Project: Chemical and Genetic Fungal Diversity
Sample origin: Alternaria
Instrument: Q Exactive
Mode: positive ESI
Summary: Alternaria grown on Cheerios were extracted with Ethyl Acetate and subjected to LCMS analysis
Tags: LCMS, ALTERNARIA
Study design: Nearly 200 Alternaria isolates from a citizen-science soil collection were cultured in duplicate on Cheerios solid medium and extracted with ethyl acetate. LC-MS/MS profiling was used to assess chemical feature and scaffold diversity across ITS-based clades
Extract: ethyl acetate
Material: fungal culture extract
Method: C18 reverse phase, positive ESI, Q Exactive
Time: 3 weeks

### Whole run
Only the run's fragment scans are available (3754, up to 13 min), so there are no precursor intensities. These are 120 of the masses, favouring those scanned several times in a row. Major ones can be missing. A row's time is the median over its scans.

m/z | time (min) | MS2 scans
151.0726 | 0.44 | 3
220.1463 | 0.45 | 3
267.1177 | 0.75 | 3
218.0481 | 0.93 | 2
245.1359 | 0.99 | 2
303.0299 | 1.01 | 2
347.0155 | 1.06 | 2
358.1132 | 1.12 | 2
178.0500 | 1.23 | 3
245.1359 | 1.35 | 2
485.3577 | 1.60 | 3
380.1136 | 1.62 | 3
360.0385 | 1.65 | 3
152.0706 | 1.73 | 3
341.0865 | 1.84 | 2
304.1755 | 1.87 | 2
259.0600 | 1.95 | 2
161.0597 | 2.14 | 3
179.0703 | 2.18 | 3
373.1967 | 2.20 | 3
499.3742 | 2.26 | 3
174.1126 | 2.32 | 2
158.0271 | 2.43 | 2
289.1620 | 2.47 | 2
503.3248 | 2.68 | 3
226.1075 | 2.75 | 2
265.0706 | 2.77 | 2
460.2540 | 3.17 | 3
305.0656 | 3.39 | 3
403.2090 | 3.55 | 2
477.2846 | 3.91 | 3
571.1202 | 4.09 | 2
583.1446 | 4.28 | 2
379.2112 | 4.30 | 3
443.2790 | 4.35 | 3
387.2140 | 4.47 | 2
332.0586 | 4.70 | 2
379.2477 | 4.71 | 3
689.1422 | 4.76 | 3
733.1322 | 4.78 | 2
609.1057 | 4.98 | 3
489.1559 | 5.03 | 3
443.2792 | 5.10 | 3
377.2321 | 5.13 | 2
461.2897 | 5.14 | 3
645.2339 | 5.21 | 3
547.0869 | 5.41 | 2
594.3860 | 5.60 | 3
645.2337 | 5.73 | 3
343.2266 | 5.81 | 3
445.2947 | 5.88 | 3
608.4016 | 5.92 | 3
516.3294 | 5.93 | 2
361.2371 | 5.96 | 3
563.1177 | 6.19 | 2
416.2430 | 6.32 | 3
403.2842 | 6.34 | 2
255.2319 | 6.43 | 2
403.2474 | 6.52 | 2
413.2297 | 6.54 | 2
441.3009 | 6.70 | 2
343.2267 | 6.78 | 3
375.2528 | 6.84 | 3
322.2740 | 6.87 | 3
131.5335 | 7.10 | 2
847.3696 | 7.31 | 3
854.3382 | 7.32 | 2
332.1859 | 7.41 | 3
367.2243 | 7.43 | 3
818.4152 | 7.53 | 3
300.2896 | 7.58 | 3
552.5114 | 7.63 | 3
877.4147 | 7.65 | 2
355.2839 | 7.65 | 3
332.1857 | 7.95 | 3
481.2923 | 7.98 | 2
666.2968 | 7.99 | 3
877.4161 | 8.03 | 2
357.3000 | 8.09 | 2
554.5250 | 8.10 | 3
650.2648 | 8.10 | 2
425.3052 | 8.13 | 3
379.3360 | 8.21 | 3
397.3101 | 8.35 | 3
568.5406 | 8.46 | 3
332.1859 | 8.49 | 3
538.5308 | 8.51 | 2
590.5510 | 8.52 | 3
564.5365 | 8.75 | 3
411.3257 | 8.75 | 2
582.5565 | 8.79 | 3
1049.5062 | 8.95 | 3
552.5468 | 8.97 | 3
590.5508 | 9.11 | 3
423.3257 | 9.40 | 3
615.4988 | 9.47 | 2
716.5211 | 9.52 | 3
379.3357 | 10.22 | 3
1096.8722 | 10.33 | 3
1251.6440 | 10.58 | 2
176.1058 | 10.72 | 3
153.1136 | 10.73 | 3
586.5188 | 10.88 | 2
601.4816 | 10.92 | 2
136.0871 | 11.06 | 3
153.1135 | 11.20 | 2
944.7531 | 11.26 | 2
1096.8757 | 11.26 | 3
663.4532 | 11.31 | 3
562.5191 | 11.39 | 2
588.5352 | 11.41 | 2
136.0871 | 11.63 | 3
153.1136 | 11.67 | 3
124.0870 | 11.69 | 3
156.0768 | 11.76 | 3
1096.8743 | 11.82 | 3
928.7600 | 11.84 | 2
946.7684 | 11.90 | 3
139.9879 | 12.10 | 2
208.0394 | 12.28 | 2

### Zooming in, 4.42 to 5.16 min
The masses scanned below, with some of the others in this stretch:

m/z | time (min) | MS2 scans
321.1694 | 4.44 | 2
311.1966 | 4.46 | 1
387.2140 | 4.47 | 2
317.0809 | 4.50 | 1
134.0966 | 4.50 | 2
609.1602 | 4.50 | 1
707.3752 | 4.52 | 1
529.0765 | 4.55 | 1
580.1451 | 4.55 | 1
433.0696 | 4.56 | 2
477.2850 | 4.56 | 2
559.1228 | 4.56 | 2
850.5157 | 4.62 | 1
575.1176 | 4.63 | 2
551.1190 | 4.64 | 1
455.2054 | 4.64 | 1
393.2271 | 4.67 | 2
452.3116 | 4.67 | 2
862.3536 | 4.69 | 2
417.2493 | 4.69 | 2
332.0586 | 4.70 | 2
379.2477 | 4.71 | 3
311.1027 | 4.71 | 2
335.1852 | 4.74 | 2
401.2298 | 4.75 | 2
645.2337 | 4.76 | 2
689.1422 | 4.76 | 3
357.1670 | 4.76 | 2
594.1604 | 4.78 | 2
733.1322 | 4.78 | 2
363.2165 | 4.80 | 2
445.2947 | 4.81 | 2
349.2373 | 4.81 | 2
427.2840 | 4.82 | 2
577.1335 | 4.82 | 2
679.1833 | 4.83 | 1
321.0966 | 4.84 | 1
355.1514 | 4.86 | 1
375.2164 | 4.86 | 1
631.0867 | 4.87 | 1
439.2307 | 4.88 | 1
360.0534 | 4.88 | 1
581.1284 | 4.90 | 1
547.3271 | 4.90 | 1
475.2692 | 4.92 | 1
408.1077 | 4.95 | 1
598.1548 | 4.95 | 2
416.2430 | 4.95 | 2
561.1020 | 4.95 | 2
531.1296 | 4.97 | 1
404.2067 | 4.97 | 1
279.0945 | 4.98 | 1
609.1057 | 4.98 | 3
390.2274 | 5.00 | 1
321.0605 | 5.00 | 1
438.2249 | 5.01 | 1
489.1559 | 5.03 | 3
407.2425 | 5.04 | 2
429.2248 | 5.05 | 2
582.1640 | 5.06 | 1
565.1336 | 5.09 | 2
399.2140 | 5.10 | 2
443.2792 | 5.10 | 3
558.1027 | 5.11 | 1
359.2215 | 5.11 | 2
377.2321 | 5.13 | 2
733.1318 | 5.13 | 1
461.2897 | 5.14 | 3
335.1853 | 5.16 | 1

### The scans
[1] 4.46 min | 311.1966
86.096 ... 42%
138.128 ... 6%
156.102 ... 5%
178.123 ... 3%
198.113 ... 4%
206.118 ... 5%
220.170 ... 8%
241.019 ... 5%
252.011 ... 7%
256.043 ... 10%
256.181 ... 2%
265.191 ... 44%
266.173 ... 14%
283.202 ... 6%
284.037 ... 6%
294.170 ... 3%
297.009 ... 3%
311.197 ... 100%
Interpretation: Composition C16H27N2O4+; not identified further.
Peak formulas, by exact mass: 86.096 C5H12N+; 138.128 C9H16N+; 156.102 C8H14NO2+; 178.123 C11H16NO+; 198.113 C10H16NO3+; 206.118 C12H16NO2+; 220.170 C14H22NO+ loss of C2H5NO3; 265.191 C15H25N2O2+ loss of CH2O2; 283.202 C15H27N2O3+ loss of CO; 294.170 C16H24NO4+ loss of NH3; 311.197 precursor

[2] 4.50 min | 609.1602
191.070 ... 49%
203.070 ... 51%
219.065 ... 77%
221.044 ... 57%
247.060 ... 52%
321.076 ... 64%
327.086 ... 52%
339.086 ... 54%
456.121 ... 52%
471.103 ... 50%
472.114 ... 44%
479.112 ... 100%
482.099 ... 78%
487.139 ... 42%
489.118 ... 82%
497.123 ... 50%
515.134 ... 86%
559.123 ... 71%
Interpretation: Ion formula probably C31H29O13+.
Peak formulas, by exact mass: 191.070 C11H11O3+; 203.070 C12H11O3+; 219.065 C12H11O4+; 221.044 C11H9O5+; 247.060 C13H11O5+; 321.076 C19H13O5+; 327.086 C18H15O6+; 339.086 C19H15O6+; 456.121 C27H20O7+•; 479.112 C29H19O7+; 482.099 C28H18O8+•; 487.139 C28H23O8+; 489.118 C27H21O9+; 497.123 C29H21O8+; 515.134 C29H23O9+ loss of C2H6O4; 559.123 C30H23O11+

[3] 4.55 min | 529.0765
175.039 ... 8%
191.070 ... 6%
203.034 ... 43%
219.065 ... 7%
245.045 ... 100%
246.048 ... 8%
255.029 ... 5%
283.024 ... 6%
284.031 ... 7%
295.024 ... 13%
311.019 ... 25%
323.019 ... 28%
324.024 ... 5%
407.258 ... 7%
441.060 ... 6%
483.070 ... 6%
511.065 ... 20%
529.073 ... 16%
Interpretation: Composition C28H17O11+; not identified further.
Peak formulas, by exact mass: 175.039 C10H7O3+; 203.034 C11H7O4+; 245.045 C13H9O5+; 441.060 C25H13O8+ loss of C3H4O3; 483.070 C27H15O9+ loss of CH2O2; 511.065 C28H15O10+ loss of H2O; 529.073 precursor

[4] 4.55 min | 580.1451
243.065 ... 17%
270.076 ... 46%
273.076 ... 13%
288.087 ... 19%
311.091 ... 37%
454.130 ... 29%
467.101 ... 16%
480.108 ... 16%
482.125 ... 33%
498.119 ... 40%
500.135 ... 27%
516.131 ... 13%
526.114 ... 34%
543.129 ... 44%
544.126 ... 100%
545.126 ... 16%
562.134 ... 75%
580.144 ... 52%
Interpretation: Ion C29H26NO12+, likely [M+H]+ of C29H25NO12; structure open.
Peak formulas, by exact mass: 243.065 C14H11O4+; 270.076 C15H12NO4+; 273.076 C15H13O5+; 288.087 C15H14NO5+; 311.091 C18H15O5+; 454.130 C27H20NO6+; 467.101 C27H17NO7+•; 480.108 C28H18NO7+; 482.125 C28H20NO7+; 498.119 C28H20NO8+; 500.135 C28H22NO8+ loss of CH4O4; 526.114 C29H20NO9+ loss of 3 H2O; 562.134 C29H24NO11+ loss of H2O; 580.144 precursor

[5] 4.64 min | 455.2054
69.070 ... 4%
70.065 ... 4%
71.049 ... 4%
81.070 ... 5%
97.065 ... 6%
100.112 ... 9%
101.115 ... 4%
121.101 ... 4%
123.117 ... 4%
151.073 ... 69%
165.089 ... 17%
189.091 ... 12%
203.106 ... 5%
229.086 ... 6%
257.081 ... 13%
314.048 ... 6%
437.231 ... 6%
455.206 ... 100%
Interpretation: Ion formula probably C26H31O7+. A better scan would help confirm this.

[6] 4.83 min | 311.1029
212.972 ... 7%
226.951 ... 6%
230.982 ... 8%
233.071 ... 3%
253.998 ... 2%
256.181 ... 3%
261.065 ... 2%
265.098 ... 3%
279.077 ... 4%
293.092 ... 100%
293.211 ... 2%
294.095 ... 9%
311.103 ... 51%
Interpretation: Ion C17H15N2O4+, likely [M+H]+ of C17H14N2O4; structure open.
Structure candidates for C17H14N2O4 [M+H]+, most likely first: COc1cc(C=Cc2nc3c(C(=O)O)cccc3[nH]2)ccc1O (41%); none of these (59%)
Peak formulas, by exact mass: 279.077 C16H11N2O3+ loss of CH4O; 293.092 C17H13N2O3+ loss of H2O; 311.103 precursor

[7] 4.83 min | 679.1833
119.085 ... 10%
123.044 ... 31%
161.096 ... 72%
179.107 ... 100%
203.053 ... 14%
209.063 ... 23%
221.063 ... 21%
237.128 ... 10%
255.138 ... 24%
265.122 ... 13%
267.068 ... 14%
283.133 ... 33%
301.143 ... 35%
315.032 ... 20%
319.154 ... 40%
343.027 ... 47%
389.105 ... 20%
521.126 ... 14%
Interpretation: Low-mass fragments fit 123.044 C7H7O2+, 119.085 C9H11+. Tentative formulas, best first: C29H36NaO17+, score 0.17. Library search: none.

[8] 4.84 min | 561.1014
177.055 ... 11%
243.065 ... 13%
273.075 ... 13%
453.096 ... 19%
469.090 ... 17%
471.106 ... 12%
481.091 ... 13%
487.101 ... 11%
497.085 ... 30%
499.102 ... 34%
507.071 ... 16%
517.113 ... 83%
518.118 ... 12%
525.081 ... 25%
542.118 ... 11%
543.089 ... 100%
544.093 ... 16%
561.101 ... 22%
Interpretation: Ion C29H21O12+, likely [M+H]+ of C29H20O12; structure open.
Peak formulas, by exact mass: 177.055 C10H9O3+; 243.065 C14H11O4+; 453.096 C27H17O7+; 471.106 C27H19O8+ loss of C2H2O4; 481.091 C28H17O8+ loss of CH4O4; 487.101 C27H19O9+ loss of C2H2O3; 497.085 C28H17O9+ loss of CH2O2 + H2O; 499.102 C28H19O9+ loss of CH2O3; 507.071 C29H15O9+ loss of 3 H2O; 517.113 C28H21O10+ loss of CO2; 525.081 C29H17O10+ loss of 2 H2O; 561.101 precursor

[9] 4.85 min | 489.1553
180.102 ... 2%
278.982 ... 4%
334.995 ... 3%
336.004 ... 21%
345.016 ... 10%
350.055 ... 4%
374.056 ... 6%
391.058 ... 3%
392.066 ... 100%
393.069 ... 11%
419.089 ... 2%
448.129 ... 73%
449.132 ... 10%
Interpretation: No confident formula. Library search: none.

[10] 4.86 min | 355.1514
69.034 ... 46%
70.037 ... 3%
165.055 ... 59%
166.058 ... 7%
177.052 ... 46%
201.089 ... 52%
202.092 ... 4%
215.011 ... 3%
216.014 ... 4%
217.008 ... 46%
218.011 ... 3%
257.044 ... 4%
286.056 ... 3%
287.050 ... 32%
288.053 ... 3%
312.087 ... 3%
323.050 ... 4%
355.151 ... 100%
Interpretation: Ion formula probably C19H24NaO5+.
Peak formulas, by exact mass: 69.034 C4H5O+; 165.055 C9H9O3+; 177.052 C8H10NaO3+; 201.089 C11H14NaO2+; 355.151 precursor

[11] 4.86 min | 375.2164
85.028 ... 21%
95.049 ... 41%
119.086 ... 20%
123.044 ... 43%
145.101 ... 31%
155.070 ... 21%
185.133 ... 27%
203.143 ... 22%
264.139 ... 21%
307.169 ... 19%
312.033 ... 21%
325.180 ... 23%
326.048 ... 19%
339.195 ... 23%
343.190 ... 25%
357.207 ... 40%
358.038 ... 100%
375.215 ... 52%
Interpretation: Ion C22H31O5+, likely [M+H]+ of C22H30O5; structure open.
Peak formulas, by exact mass: 85.028 C4H5O2+; 95.049 C6H7O+; 119.086 C9H11+; 123.044 C7H7O2+; 145.101 C11H13+; 155.070 C8H11O3+; 185.133 C14H17+; 203.143 C14H19O+; 307.169 C21H23O2+; 325.180 C21H25O3+; 339.195 C22H27O3+ loss of 2 H2O; 343.190 C21H27O4+ loss of CH4O; 357.207 C22H29O4+ loss of H2O; 375.215 precursor

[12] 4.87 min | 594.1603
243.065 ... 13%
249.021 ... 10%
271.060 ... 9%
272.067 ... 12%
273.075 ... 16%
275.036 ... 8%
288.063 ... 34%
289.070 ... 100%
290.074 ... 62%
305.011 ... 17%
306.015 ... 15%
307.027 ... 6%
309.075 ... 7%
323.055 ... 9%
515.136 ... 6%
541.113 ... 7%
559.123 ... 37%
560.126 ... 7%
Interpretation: Composition C30H28NO12+; not identified further.

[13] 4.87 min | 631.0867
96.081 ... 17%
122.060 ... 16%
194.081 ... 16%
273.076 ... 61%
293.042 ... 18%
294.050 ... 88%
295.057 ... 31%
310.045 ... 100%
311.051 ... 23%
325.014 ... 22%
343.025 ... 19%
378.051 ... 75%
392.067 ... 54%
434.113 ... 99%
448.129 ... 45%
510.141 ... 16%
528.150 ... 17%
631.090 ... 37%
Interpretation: Ion formula probably C30H24NaO12S+. A better scan would help confirm this.
Peak formulas, by exact mass: 434.113 C26H19NaO5+•; 448.129 C27H21NaO5+•; 631.090 precursor

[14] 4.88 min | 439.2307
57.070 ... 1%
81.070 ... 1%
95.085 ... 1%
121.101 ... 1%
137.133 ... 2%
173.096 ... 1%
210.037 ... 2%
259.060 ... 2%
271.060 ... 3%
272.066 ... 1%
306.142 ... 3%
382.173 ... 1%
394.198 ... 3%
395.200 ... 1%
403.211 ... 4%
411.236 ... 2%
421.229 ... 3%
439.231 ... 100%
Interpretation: Ion formula probably C21H36NaO8+. Another ion of the same compound would help confirm this.

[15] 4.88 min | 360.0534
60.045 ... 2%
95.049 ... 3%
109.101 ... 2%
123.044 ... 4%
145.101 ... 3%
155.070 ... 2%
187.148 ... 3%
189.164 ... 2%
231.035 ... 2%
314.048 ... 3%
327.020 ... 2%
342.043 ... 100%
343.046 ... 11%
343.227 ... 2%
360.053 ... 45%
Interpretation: Ion C17H14NO6S+, likely [M+H]+ of C17H13NO6S; structure open.
Peak formulas, by exact mass: 123.044 C7H7O2+; 342.043 C17H12NO5S+ loss of H2O; 360.053 precursor

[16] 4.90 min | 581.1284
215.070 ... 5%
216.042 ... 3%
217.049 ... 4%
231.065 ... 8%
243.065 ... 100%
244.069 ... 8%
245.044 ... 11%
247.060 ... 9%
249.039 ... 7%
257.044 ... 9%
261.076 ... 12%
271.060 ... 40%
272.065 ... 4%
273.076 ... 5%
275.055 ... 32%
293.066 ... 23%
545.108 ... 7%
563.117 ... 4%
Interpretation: Ion formula probably C29H25O13+.
Peak formulas, by exact mass: 215.070 C13H11O3+; 231.065 C13H11O4+; 243.065 C14H11O4+; 245.044 C13H9O5+; 247.060 C13H11O5+; 249.039 C12H9O6+; 257.044 C14H9O5+; 261.076 C14H13O5+; 271.060 C15H11O5+; 273.076 C15H13O5+; 275.055 C14H11O6+; 293.066 C14H13O7+; 545.108 C29H21O11+ loss of 2 H2O

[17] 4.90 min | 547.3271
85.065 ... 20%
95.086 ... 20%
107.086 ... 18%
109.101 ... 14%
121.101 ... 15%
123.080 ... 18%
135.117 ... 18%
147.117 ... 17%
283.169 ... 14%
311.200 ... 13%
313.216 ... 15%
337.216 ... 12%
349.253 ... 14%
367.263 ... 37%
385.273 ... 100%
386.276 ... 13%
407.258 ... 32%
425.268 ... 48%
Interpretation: Ion C31H47O8+, likely [M+H]+ of C31H46O8; structure open. A better scan would help confirm this.
Peak formulas, by exact mass: 85.065 C5H9O+; 95.086 C7H11+; 107.086 C8H11+; 109.101 C8H13+; 121.101 C9H13+; 123.080 C8H11O+; 135.117 C10H15+; 147.117 C11H15+; 283.169 C19H23O2+; 311.200 C21H27O2+; 313.216 C21H29O2+; 337.216 C23H29O2+; 349.253 C25H33O+; 367.263 C25H35O2+; 385.273 C25H37O3+; 425.268 C27H37O4+

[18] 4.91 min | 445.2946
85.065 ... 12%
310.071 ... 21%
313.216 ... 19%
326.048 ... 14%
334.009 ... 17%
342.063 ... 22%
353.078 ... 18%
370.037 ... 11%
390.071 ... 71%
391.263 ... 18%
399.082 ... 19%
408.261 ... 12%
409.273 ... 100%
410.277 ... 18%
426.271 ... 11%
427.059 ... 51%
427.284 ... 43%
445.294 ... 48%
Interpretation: Ion formula probably C27H41O5+. A better scan would help confirm this.

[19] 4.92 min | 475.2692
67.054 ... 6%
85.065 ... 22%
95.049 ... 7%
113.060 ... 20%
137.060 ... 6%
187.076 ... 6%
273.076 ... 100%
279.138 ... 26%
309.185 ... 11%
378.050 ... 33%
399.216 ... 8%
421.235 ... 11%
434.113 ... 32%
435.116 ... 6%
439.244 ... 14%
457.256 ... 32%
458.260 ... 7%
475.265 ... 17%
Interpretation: Ion C27H39O7+, likely [M+H]+ of C27H38O7; structure open.
Peak formulas, by exact mass: 67.054 C5H7+; 85.065 C5H9O+; 95.049 C6H7O+; 113.060 C6H9O2+; 137.060 C8H9O2+; 187.076 C12H11O2+; 273.076 C15H13O5+; 309.185 C21H25O2+; 399.216 C24H31O5+ loss of C3H8O2; 475.265 precursor

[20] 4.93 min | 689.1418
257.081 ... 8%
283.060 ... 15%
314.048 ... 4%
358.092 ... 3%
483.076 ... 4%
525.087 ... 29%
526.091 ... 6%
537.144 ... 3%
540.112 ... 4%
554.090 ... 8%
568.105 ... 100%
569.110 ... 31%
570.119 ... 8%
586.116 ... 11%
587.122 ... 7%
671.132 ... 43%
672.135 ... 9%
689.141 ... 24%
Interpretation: Ion formula probably C34H29N2O12S+.
Peak formulas, by exact mass: 314.048 C16H12NO4S+; 525.087 C29H19NO7S+•; 540.112 C30H22NO7S+; 554.090 C30H20NO8S+; 568.105 C31H22NO8S+; 586.116 C31H24NO9S+; 671.132 C34H27N2O11S+ loss of H2O; 689.141 precursor

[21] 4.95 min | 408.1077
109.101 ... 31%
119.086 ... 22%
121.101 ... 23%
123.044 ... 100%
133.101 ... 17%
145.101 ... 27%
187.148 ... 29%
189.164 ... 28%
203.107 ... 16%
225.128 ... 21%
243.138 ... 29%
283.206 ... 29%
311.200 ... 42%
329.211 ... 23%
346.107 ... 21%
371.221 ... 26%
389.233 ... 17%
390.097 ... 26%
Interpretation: Ion C22H18NO7+, likely [M+H]+ of C22H17NO7; structure open.

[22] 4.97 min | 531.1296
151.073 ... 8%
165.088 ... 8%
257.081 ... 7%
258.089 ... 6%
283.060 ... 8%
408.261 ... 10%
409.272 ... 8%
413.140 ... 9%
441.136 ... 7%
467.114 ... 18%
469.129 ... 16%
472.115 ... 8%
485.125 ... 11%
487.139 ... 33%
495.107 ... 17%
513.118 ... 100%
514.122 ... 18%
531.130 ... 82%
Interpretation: Ion C29H23O10+, likely [M+H]+ of C29H22O10; structure open.
Peak formulas, by exact mass: 257.081 C15H13O4+; 283.060 C16H11O5+; 413.140 C26H21O5+; 467.114 C28H19O7+ loss of CH2O2 + H2O; 469.129 C28H21O7+ loss of CH2O3; 487.139 C28H23O8+ loss of CO2; 495.107 C29H19O8+ loss of 2 H2O; 513.118 C29H21O9+ loss of H2O; 531.130 precursor

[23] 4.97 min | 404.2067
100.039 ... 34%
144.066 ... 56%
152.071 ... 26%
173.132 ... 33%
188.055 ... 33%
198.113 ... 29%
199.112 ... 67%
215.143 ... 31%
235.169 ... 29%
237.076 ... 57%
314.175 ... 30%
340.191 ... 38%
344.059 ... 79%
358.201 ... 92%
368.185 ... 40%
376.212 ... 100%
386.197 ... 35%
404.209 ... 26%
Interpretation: Ion C22H30NO6+, likely [M+H]+ of C22H29NO6; structure open.
Peak formulas, by exact mass: 100.039 C4H6NO2+; 144.066 C6H10NO3+; 152.071 C8H10NO2+; 173.132 C13H17+; 188.055 C7H10NO5+; 198.113 C10H16NO3+; 199.112 C14H15O+; 215.143 C15H19O+; 235.169 C15H23O2+; 237.076 C12H13O5+; 314.175 C19H24NO3+ loss of C3H6O3; 340.191 C21H26NO3+ loss of CH2O2 + H2O; 358.201 C21H28NO4+ loss of CH2O2; 368.185 C22H26NO4+ loss of 2 H2O; 376.212 C21H30NO5+ loss of CO; 386.197 C22H28NO5+ loss of H2O; 404.209 precursor

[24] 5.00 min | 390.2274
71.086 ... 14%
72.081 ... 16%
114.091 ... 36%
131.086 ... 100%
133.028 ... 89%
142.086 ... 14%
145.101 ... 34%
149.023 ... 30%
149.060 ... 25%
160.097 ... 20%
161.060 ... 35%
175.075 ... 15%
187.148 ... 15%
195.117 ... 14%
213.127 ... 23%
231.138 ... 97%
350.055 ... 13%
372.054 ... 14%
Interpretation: Composition C22H32NO5+; not identified further. Class: Naphthofurans.
Peak formulas, by exact mass: 71.086 C5H11+; 72.081 C4H10N+; 114.091 C6H12NO+; 131.086 C10H11+; 133.028 C8H5O2+; 142.086 C7H12NO2+; 145.101 C11H13+; 149.023 C8H5O3+; 149.060 C9H9O2+; 160.097 C7H14NO3+; 161.060 C10H9O2+; 175.075 C11H11O2+; 187.148 C14H19+; 195.117 C15H15+; 213.127 C15H17O+; 231.138 C15H19O2+

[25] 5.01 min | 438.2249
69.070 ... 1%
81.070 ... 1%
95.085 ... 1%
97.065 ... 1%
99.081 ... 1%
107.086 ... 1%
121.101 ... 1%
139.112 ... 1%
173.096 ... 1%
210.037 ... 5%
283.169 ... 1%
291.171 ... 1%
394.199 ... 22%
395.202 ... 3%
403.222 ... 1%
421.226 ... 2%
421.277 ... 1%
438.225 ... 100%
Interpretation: Ion C24H33NNaO5+, likely [M+Na]+ of C24H33NO5; structure open.
Peak formulas, by exact mass: 69.070 C5H9+; 81.070 C6H9+; 95.085 C7H11+; 97.065 C6H9O+; 107.086 C8H11+; 121.101 C9H13+; 139.112 C9H15O+; 173.096 C12H13O+; 210.037 C7H9NNaO5+; 394.199 C22H29NNaO4+ loss of C2H4O; 438.225 precursor

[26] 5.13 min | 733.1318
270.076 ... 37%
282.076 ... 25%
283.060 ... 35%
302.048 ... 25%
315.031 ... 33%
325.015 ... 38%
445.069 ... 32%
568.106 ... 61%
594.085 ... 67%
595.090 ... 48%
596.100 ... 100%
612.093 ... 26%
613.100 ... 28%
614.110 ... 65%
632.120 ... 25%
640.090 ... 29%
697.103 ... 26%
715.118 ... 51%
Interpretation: Formula only (level 4): C28H22F2N8O14, [M+H]+.
Peak formulas, by exact mass: 596.100 C24H18N7O12+; 612.093 C25H16F2N7O10+; 640.090 C25H18N7O14+ loss of C3H5F2N; 697.103 C28H20FN7O14+•; 715.118 C28H21F2N8O13+ loss of H2O

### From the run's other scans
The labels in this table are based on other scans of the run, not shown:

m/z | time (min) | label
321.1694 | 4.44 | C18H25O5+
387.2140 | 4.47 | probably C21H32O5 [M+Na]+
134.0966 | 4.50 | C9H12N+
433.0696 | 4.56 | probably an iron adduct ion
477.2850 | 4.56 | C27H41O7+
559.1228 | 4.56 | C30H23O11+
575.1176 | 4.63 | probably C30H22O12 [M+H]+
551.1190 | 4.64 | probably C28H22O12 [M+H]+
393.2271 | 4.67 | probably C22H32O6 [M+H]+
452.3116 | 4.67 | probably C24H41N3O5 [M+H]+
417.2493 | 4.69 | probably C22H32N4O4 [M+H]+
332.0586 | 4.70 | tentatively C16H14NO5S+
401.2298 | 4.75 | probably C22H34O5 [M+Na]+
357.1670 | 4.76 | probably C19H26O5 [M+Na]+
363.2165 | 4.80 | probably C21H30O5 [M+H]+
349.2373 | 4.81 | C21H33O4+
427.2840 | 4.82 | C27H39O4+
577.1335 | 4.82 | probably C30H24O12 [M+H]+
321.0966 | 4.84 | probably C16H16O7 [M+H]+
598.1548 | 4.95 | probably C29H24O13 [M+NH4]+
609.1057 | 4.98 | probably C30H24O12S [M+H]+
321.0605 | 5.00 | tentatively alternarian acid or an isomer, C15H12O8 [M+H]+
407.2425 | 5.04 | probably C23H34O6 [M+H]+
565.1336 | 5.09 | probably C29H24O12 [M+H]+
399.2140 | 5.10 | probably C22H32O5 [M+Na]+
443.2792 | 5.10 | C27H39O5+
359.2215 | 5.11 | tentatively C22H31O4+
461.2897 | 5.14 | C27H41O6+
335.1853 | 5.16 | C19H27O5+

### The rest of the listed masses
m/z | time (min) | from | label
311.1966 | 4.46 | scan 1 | C16H27N2O4+
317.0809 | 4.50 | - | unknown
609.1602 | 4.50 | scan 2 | tentatively C31H29O13+
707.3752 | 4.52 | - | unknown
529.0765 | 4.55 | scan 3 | C28H17O11+
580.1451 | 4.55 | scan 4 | probably C29H25NO12 [M+H]+
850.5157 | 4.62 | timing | probably [2M+NH4]+ of the molecule that gives 417.2493 (C22H32N4O4)
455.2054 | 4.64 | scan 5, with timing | tentatively C26H31O7+, though it may just be [M+K]+ of the molecule that gives 417.2493 (C22H32N4O4)
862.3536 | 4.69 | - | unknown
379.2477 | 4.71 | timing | probably [M+H]+ of the molecule that gives 401.2298 (C22H34O5)
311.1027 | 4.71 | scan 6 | probably C17H14N2O4 [M+H]+
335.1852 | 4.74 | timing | probably [M+H]+ of the molecule that gives 357.1670 (C19H26O5)
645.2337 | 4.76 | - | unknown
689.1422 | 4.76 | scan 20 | tentatively C34H29N2O12S+
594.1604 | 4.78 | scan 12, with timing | probably [M+NH4]+ of the molecule that gives 577.1335 (C30H24O12)
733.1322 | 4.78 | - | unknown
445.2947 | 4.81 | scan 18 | tentatively C27H41O5+
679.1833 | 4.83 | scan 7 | unknown
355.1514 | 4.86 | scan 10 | tentatively C19H24NaO5+
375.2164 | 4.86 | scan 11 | probably C22H30O5 [M+H]+
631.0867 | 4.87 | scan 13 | tentatively C30H24NaO12S+
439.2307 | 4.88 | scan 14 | tentatively C21H36NaO8+
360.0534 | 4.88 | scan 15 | probably C17H13NO6S [M+H]+
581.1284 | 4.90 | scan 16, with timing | probably [M+H]+ of the molecule that gives 598.1548 (C29H24O13)
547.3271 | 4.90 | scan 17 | probably C31H46O8 [M+H]+
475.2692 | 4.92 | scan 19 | probably C27H38O7 [M+H]+
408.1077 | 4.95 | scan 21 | probably C22H17NO7 [M+H]+
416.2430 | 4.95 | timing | probably [M+H]+ of the molecule that gives 438.2249 (C24H33NO5)
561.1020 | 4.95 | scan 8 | probably C29H20O12 [M+H]+
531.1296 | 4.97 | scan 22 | probably C29H22O10 [M+H]+
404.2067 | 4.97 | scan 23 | probably C22H29NO6 [M+H]+
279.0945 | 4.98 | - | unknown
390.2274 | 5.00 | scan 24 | C22H32NO5+
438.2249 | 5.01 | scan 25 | probably C24H33NO5 [M+Na]+
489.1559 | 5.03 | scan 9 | unknown
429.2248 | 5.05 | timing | probably [M+Na]+ of the molecule that gives 407.2425 (C23H34O6)
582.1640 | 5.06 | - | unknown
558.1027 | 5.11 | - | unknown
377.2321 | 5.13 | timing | probably [M+H]+ of the molecule that gives 399.2140 (C22H32O5)
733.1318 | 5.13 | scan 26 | probably C28H22F2N8O14 [M+H]+

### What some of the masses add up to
- At 4.69 min, 2 masses probably come from one molecule, C22H32N4O4: 417.2493 [M+H]+ and 850.5157 [2M+NH4]+.
- At 4.75 min, 2 masses probably come from one molecule, C22H34O5: 401.2298 [M+Na]+ and 379.2477 [M+H]+.
- At 4.76 min, 2 masses probably come from one molecule, C19H26O5: 357.1670 [M+Na]+ and 335.1852 [M+H]+.
- At 4.82 min, 2 masses probably come from one molecule, C30H24O12: 577.1335 [M+H]+ and 594.1604 [M+NH4]+.
- At 4.95 min, 2 masses probably come from one molecule, C29H24O13: 598.1548 [M+NH4]+ and 581.1284 [M+H]+.
- At 5.01 min, 2 masses probably come from one molecule, C24H33NO5: 438.2249 [M+Na]+ and 416.2430 [M+H]+.
- At 5.04 min, 2 masses probably come from one molecule, C23H34O6: 407.2425 [M+H]+ and 429.2248 [M+Na]+.
- At 5.10 min, 2 masses probably come from one molecule, C22H32O5: 399.2140 [M+Na]+ and 377.2321 [M+H]+.